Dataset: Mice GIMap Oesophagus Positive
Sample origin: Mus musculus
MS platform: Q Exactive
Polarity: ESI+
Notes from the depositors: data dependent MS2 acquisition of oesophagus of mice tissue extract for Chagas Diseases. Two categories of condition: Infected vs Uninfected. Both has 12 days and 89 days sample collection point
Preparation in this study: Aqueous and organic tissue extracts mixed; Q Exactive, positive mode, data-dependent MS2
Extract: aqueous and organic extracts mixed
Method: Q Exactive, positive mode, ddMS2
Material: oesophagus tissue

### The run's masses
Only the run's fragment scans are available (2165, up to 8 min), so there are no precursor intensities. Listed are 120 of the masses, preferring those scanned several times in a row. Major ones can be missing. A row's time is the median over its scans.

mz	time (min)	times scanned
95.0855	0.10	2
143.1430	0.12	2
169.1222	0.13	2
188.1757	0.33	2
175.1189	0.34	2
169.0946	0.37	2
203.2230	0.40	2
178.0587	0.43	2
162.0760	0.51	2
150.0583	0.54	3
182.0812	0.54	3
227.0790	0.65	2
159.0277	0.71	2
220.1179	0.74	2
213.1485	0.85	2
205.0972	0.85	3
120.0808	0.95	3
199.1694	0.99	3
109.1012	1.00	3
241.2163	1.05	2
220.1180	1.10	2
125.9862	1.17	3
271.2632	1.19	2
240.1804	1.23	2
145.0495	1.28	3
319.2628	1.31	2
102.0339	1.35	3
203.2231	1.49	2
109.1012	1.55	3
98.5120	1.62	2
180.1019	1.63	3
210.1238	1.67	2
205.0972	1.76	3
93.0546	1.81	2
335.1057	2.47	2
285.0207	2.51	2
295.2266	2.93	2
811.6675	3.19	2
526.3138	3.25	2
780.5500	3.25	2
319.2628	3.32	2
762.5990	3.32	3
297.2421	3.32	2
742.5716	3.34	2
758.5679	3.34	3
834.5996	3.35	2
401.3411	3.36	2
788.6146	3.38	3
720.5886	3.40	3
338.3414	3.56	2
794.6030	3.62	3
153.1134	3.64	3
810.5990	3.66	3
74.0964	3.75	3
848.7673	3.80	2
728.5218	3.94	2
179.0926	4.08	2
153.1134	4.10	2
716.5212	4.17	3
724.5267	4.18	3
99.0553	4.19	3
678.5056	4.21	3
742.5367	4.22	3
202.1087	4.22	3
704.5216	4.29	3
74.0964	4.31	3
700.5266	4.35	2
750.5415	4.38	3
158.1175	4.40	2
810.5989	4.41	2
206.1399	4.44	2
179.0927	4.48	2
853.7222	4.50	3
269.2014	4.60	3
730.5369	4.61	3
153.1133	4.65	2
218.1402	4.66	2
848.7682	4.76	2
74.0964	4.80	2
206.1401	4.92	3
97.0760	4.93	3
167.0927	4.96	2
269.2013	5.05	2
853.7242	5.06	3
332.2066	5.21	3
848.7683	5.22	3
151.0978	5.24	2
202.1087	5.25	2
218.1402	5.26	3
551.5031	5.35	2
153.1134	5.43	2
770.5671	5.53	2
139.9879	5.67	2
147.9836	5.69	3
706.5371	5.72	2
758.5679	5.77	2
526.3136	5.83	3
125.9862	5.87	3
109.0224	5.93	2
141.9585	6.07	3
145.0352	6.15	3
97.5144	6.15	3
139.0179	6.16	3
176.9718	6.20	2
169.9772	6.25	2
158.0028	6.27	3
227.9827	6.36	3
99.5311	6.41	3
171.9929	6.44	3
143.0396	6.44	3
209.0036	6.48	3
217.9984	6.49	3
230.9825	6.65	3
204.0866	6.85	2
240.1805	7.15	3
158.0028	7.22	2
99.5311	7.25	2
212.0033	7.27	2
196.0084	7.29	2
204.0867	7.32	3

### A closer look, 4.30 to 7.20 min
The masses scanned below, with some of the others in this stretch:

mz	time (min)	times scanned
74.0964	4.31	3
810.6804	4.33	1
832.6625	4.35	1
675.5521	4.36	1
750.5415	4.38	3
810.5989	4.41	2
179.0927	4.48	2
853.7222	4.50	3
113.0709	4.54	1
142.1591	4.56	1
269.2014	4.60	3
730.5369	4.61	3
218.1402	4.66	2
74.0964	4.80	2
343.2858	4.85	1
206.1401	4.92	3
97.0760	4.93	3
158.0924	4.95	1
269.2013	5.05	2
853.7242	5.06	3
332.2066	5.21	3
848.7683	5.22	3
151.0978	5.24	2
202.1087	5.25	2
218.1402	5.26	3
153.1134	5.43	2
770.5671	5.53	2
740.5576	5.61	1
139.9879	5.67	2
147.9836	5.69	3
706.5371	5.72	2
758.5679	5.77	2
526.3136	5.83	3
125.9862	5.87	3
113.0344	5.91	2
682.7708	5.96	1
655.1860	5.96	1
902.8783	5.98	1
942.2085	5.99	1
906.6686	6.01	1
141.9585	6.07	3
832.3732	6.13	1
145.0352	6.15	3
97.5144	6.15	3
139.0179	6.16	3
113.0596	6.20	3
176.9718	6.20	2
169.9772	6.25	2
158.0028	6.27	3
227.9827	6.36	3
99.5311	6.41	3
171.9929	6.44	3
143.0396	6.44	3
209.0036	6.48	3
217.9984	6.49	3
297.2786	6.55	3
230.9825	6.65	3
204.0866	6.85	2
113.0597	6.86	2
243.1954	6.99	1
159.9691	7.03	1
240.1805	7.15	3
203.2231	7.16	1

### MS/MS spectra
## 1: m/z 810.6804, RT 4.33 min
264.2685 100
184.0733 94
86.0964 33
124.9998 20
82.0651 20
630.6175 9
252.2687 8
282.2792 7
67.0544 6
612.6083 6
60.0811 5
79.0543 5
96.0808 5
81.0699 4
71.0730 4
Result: Level 3: HexCer 18:1;O2/24:1 | C48H91NO8 | [M+H]+.
Peaks:
- 630.6175 C42H80NO2+
- 612.6083 C42H78NO+
- 282.2792 C18H36NO+
- 264.2685 C18H34N+
- 252.2687 C17H34N+
- 96.0808 C6H10N+
- 82.0651 C5H8N+
- 81.0699 C6H9+
- 79.0543 C6H7+
- 67.0544 C5H7+

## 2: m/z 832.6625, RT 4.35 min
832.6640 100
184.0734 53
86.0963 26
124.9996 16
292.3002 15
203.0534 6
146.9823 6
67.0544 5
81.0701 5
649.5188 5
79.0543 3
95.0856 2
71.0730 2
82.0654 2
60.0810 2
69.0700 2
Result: Comes out with scan 1, and the two masses fit one molecule, C48H91NO8, as [M+H]+ there and [M+Na]+ here. From this scan alone: Low-mass fragments fit 86.0963 C5H12N+, 81.0701 C6H9+, 67.0544 C5H7+. No formula scored well. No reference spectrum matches.

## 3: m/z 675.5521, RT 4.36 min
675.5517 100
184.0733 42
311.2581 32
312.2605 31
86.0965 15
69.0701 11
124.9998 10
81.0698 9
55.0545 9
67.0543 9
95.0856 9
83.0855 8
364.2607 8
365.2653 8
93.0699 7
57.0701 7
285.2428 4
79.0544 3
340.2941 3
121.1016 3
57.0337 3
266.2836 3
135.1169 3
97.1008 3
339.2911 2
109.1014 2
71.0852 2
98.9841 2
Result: Low-mass fragments fit 135.1169 C10H15+, 121.1016 C9H13+, 109.1014 C8H13+, 97.1008 C7H13+, 95.0856 C7H11+, 93.0699 C7H9+, 86.0965 C5H12N+, 83.0855 C6H11+, 81.0698 C6H9+, 79.0544 C6H7+, 69.0701 C5H9+, 67.0543 C5H7+, 57.0701 C4H9+, 57.0337 C3H5O+, 55.0545 C4H7+. No formula scored well. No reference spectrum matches.

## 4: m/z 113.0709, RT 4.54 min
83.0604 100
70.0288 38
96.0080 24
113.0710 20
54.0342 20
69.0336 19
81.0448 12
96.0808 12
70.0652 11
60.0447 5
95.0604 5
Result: Likely formula C5H8N2O ([M+H]+, ion C5H9N2O+). Confidence 0.85.
Peaks:
- 113.0710 precursor
- 95.0604 C5H7N2+
- 83.0604 C4H7N2+
- 81.0448 C4H5N2+
- 70.0652 C4H8N+
- 70.0288 C3H4NO+
- 69.0336 C4H5O+
- 60.0447 C2H6NO+
- 54.0342 C3H4N+

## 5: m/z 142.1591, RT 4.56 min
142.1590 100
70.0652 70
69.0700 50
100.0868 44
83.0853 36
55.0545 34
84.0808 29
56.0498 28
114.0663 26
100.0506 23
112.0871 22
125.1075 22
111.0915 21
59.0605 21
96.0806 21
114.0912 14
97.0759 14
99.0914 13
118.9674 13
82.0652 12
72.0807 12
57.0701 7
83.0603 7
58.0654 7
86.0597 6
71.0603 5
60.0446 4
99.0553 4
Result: Composition C9H20N+; not identified further.

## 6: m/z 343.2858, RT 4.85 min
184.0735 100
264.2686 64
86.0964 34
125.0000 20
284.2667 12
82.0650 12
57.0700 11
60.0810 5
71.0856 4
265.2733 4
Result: Low-mass fragments fit 86.0964 C5H12N+, 82.0650 C5H8N+, 60.0810 C3H10N+, 57.0700 C4H9+. No formula scored well. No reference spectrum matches.

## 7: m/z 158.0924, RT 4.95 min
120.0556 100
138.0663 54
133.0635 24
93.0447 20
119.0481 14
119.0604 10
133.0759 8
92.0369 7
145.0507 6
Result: Tentative composition C6H12N3O2+.

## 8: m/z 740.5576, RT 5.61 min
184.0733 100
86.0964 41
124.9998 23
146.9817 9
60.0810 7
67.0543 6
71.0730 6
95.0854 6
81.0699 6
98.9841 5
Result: Likely the lipid PC O-34:4 (C42H78NO7P, [M+H]+). Confidence 0.86.
Peaks:
- 184.0733 C5H15NO4P+
- 124.9998 C2H6O4P+
- 98.9841 H4O4P+
- 95.0854 C7H11+
- 86.0964 C5H12N+
- 81.0699 C6H9+
- 67.0543 C5H7+
- 60.0810 C3H10N+

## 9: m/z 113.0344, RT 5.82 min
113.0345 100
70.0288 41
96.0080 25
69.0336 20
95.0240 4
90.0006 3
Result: [M+H]+ of C4H4N2O2; a weak lead is Uracil, O=c1cc[nH]c(=O)[nH]1 or something close to it. Confidence 0.58.
Chance of each structure for C4H4N2O2 [M+H]+:
- 0.40 Uracil, O=c1cc[nH]c(=O)[nH]1
- 0.60 something else
Peaks:
- 113.0345 precursor
- 96.0080 C4H2NO2+
- 95.0240 C4H3N2O+
- 70.0288 C3H4NO+

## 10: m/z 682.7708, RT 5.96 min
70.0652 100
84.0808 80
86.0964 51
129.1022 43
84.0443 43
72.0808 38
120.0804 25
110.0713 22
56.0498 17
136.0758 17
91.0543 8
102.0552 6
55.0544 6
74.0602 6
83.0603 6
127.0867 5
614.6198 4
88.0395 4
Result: Low-mass fragments fit 136.0758 C8H10NO+, 129.1022 C6H13N2O+, 127.0867 C6H11N2O+, 120.0804 C8H10N+, 110.0713 C5H8N3+, 102.0552 C4H8NO2+, 91.0543 C7H7+, 86.0964 C5H12N+, 84.0808 C5H10N+, 84.0443 C4H6NO+, 83.0603 C4H7N2+, 74.0602 C3H8NO+, 72.0808 C4H10N+, 70.0652 C4H8N+, 56.0498 C3H6N+, 55.0544 C4H7+. No formula scored well. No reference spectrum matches.

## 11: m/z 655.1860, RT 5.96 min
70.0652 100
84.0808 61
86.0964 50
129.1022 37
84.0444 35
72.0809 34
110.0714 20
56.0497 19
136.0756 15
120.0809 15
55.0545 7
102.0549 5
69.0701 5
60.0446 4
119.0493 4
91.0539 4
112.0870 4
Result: Low-mass fragments fit 136.0756 C8H10NO+, 129.1022 C6H13N2O+, 120.0809 C8H10N+, 110.0714 C5H8N3+, 102.0549 C4H8NO2+, 86.0964 C5H12N+, 84.0808 C5H10N+, 84.0444 C4H6NO+, 72.0809 C4H10N+, 70.0652 C4H8N+, 56.0497 C3H6N+, 55.0545 C4H7+. Tentative formulas, best first: C23H36N4O16P+ 0.10. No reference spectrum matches.

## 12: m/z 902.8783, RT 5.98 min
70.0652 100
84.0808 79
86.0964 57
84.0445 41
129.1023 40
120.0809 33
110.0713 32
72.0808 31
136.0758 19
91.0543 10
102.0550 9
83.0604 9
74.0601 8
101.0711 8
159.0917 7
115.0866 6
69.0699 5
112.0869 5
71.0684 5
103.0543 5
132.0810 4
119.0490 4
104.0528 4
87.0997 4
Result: Low-mass fragments fit 159.0917 C10H11N2+, 136.0758 C8H10NO+, 129.1023 C6H13N2O+, 120.0809 C8H10N+, 115.0866 C5H11N2O+, 112.0869 C5H10N3+, 110.0713 C5H8N3+, 102.0550 C4H8NO2+, 101.0711 C4H9N2O+, 91.0543 C7H7+, 86.0964 C5H12N+, 84.0808 C5H10N+, 84.0445 C4H6NO+, 83.0604 C4H7N2+, 74.0601 C3H8NO+, 72.0808 C4H10N+, 70.0652 C4H8N+, 69.0699 C5H9+. No formula scored well. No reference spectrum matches.

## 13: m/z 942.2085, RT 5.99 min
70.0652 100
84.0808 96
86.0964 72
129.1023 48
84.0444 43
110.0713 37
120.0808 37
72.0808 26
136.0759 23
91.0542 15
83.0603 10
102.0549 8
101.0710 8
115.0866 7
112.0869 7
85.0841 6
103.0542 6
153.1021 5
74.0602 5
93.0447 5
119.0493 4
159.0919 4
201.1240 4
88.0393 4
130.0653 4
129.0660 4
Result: Low-mass fragments fit 153.1021 C8H13N2O+, 136.0759 C8H10NO+, 129.1023 C6H13N2O+, 120.0808 C8H10N+, 115.0866 C5H11N2O+, 112.0869 C5H10N3+, 110.0713 C5H8N3+, 103.0542 C8H7+, 102.0549 C4H8NO2+, 101.0710 C4H9N2O+, 91.0542 C7H7+, 86.0964 C5H12N+, 84.0808 C5H10N+, 84.0444 C4H6NO+, 83.0603 C4H7N2+, 72.0808 C4H10N+, 70.0652 C4H8N+. No formula scored well. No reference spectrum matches.

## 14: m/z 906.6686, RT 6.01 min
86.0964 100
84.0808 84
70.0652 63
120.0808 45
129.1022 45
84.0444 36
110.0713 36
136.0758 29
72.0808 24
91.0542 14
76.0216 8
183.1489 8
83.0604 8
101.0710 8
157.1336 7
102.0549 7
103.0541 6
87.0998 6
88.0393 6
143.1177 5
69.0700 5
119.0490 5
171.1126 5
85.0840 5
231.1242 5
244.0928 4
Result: Low-mass fragments fit 157.1336 C8H17N2O+, 143.1177 C7H15N2O+, 136.0758 C8H10NO+, 129.1022 C6H13N2O+, 120.0808 C8H10N+, 110.0713 C5H8N3+, 103.0541 C8H7+, 102.0549 C4H8NO2+, 101.0710 C4H9N2O+, 91.0542 C7H7+, 88.0393 C3H6NO2+, 86.0964 C5H12N+, 84.0808 C5H10N+, 84.0444 C4H6NO+, 83.0604 C4H7N2+, 72.0808 C4H10N+, 70.0652 C4H8N+, 69.0700 C5H9+. No formula scored well. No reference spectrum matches.

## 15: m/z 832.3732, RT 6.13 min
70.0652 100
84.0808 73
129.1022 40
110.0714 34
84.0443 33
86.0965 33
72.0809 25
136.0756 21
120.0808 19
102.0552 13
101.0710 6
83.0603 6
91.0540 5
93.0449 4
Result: Low-mass fragments fit 136.0756 C8H10NO+, 129.1022 C6H13N2O+, 120.0808 C8H10N+, 110.0714 C5H8N3+, 102.0552 C4H8NO2+, 101.0710 C4H9N2O+, 91.0540 C7H7+, 86.0965 C5H12N+, 84.0808 C5H10N+, 84.0443 C4H6NO+, 83.0603 C4H7N2+, 72.0809 C4H10N+, 70.0652 C4H8N+. No formula scored well. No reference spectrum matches.

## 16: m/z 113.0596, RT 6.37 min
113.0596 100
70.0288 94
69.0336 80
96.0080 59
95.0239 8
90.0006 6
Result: Composition C6H9O2+; not identified further.

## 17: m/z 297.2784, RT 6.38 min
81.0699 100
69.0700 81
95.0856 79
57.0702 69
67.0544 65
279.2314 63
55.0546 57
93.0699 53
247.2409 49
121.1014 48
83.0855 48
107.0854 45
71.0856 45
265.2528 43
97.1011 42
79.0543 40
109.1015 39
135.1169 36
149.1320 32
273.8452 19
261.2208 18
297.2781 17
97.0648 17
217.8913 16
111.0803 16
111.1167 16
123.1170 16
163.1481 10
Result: Tentatively the lipid FA 18:1 methyl ester (C19H36O2, [M+H]+). Confidence 0.64.
Peaks:
- 297.2781 precursor
- 265.2528 C18H33O+
- 163.1481 C12H19+
- 149.1320 C11H17+
- 135.1169 C10H15+
- 123.1170 C9H15+
- 121.1014 C9H13+
- 111.1167 C8H15+
- 111.0803 C7H11O+
- 109.1015 C8H13+
- 107.0854 C8H11+
- 97.1011 C7H13+
- 97.0648 C6H9O+
- 95.0856 C7H11+
- 93.0699 C7H9+
- 83.0855 C6H11+
- 81.0699 C6H9+
- 79.0543 C6H7+
- 71.0856 C5H11+
- 69.0700 C5H9+
- 67.0544 C5H7+
- 57.0702 C4H9+
- 55.0546 C4H7+

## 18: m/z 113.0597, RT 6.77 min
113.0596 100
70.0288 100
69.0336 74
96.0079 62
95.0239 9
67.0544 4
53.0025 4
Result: Composition C6H9O2+; not identified further.

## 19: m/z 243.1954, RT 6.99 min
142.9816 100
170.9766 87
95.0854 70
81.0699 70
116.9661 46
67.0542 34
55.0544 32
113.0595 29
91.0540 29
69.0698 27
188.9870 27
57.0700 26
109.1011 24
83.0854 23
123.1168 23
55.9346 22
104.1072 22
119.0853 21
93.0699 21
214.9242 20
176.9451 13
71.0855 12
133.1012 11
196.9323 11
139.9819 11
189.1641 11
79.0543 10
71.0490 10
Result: Tentative composition C14H27O3+. Confidence 0.89.
Peaks:
- 189.1641 C14H21+
- 133.1012 C10H13+
- 123.1168 C9H15+
- 119.0853 C9H11+
- 113.0595 C6H9O2+
- 109.1011 C8H13+
- 95.0854 C7H11+
- 93.0699 C7H9+
- 91.0540 C7H7+
- 83.0854 C6H11+
- 81.0699 C6H9+
- 79.0543 C6H7+
- 71.0855 C5H11+
- 71.0490 C4H7O+
- 69.0698 C5H9+
- 67.0542 C5H7+
- 57.0700 C4H9+
- 55.0544 C4H7+

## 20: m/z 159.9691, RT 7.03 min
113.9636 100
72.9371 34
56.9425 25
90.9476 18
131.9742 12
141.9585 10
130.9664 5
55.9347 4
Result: Likely inorganic or metal-containing ion. Confidence 0.80.

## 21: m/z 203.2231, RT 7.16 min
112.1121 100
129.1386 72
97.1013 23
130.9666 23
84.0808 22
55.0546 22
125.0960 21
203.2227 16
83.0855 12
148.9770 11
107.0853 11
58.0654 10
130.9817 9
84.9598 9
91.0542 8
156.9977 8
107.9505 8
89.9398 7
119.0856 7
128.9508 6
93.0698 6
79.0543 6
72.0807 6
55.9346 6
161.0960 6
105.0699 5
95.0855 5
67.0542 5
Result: Composition C10H27N4+; not identified further. Confidence 0.99. Likely class: Organonitrogen compounds.
Peaks:
- 203.2227 precursor
- 129.1386 C7H17N2+
- 107.0853 C8H11+
- 105.0699 C8H9+
- 97.1013 C7H13+
- 95.0855 C7H11+
- 93.0698 C7H9+
- 91.0542 C7H7+
- 84.0808 C5H10N+
- 83.0855 C6H11+
- 79.0543 C6H7+
- 72.0807 C4H10N+
- 67.0542 C5H7+
- 58.0654 C3H8N+
- 55.0546 C4H7+

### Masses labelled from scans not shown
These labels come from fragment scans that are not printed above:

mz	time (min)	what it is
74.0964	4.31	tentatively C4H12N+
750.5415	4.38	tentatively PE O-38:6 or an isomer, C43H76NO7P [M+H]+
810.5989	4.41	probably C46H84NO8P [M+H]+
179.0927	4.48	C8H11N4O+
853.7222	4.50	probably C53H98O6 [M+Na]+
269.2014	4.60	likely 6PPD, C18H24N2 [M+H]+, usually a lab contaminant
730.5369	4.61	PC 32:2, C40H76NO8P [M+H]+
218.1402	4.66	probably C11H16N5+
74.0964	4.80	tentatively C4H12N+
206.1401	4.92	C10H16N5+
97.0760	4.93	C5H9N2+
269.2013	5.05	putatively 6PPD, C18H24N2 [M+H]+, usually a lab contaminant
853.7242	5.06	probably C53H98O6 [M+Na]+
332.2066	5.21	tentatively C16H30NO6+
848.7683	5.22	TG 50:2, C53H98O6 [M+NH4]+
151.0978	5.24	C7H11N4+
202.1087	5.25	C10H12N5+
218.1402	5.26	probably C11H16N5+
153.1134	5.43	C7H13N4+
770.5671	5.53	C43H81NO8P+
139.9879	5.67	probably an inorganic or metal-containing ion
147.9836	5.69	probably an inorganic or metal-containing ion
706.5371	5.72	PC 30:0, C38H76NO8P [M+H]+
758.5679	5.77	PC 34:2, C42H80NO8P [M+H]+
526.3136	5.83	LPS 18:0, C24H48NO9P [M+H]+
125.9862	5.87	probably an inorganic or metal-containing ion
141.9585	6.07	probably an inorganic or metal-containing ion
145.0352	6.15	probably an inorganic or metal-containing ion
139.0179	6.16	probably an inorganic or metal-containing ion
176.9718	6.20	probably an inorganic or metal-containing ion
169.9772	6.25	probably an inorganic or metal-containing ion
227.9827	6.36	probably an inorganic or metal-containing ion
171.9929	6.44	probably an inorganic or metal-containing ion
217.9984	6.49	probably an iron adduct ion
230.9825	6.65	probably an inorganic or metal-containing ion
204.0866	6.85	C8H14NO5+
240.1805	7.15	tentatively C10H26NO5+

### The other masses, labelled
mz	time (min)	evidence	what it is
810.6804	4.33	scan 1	HexCer 18:1;O2/24:1, C48H91NO8 [M+H]+
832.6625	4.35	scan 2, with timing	probably [M+Na]+ of the molecule that gives 810.6804 (HexCer 18:1;O2/24:1)
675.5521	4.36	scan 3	unassigned
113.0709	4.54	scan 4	probably C5H8N2O [M+H]+
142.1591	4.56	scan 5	probably C9H20N+
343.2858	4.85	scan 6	unassigned
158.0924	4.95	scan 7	tentatively C6H12N3O2+
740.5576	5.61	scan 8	likely PC O-34:4, C42H78NO7P [M+H]+
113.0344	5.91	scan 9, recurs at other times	tentatively Uracil or an isomer, C4H4N2O2 [M+H]+ (perhaps background, or a peak's tail)
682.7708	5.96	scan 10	unassigned
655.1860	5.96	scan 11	unassigned
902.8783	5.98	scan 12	unassigned
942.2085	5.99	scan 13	unassigned
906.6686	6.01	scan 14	unassigned
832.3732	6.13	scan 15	unassigned
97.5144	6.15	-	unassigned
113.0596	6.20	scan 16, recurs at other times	probably C6H9O2+ (perhaps background, or a peak's tail)
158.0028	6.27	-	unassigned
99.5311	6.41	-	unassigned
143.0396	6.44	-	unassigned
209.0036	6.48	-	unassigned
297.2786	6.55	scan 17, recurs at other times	tentatively FA 18:1 methyl ester, C19H36O2 [M+H]+ (perhaps background, or a peak's tail)
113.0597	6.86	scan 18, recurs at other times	probably C6H9O2+ (perhaps background, or a peak's tail)
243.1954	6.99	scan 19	tentatively C14H27O3+
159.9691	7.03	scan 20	probably an inorganic or metal-containing ion
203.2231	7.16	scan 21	C10H27N4+

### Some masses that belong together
- At 4.33 min, 2 masses probably come from one molecule, HexCer 18:1;O2/24:1 (C48H91NO8): 810.6804 [M+H]+ and 832.6625 [M+Na]+.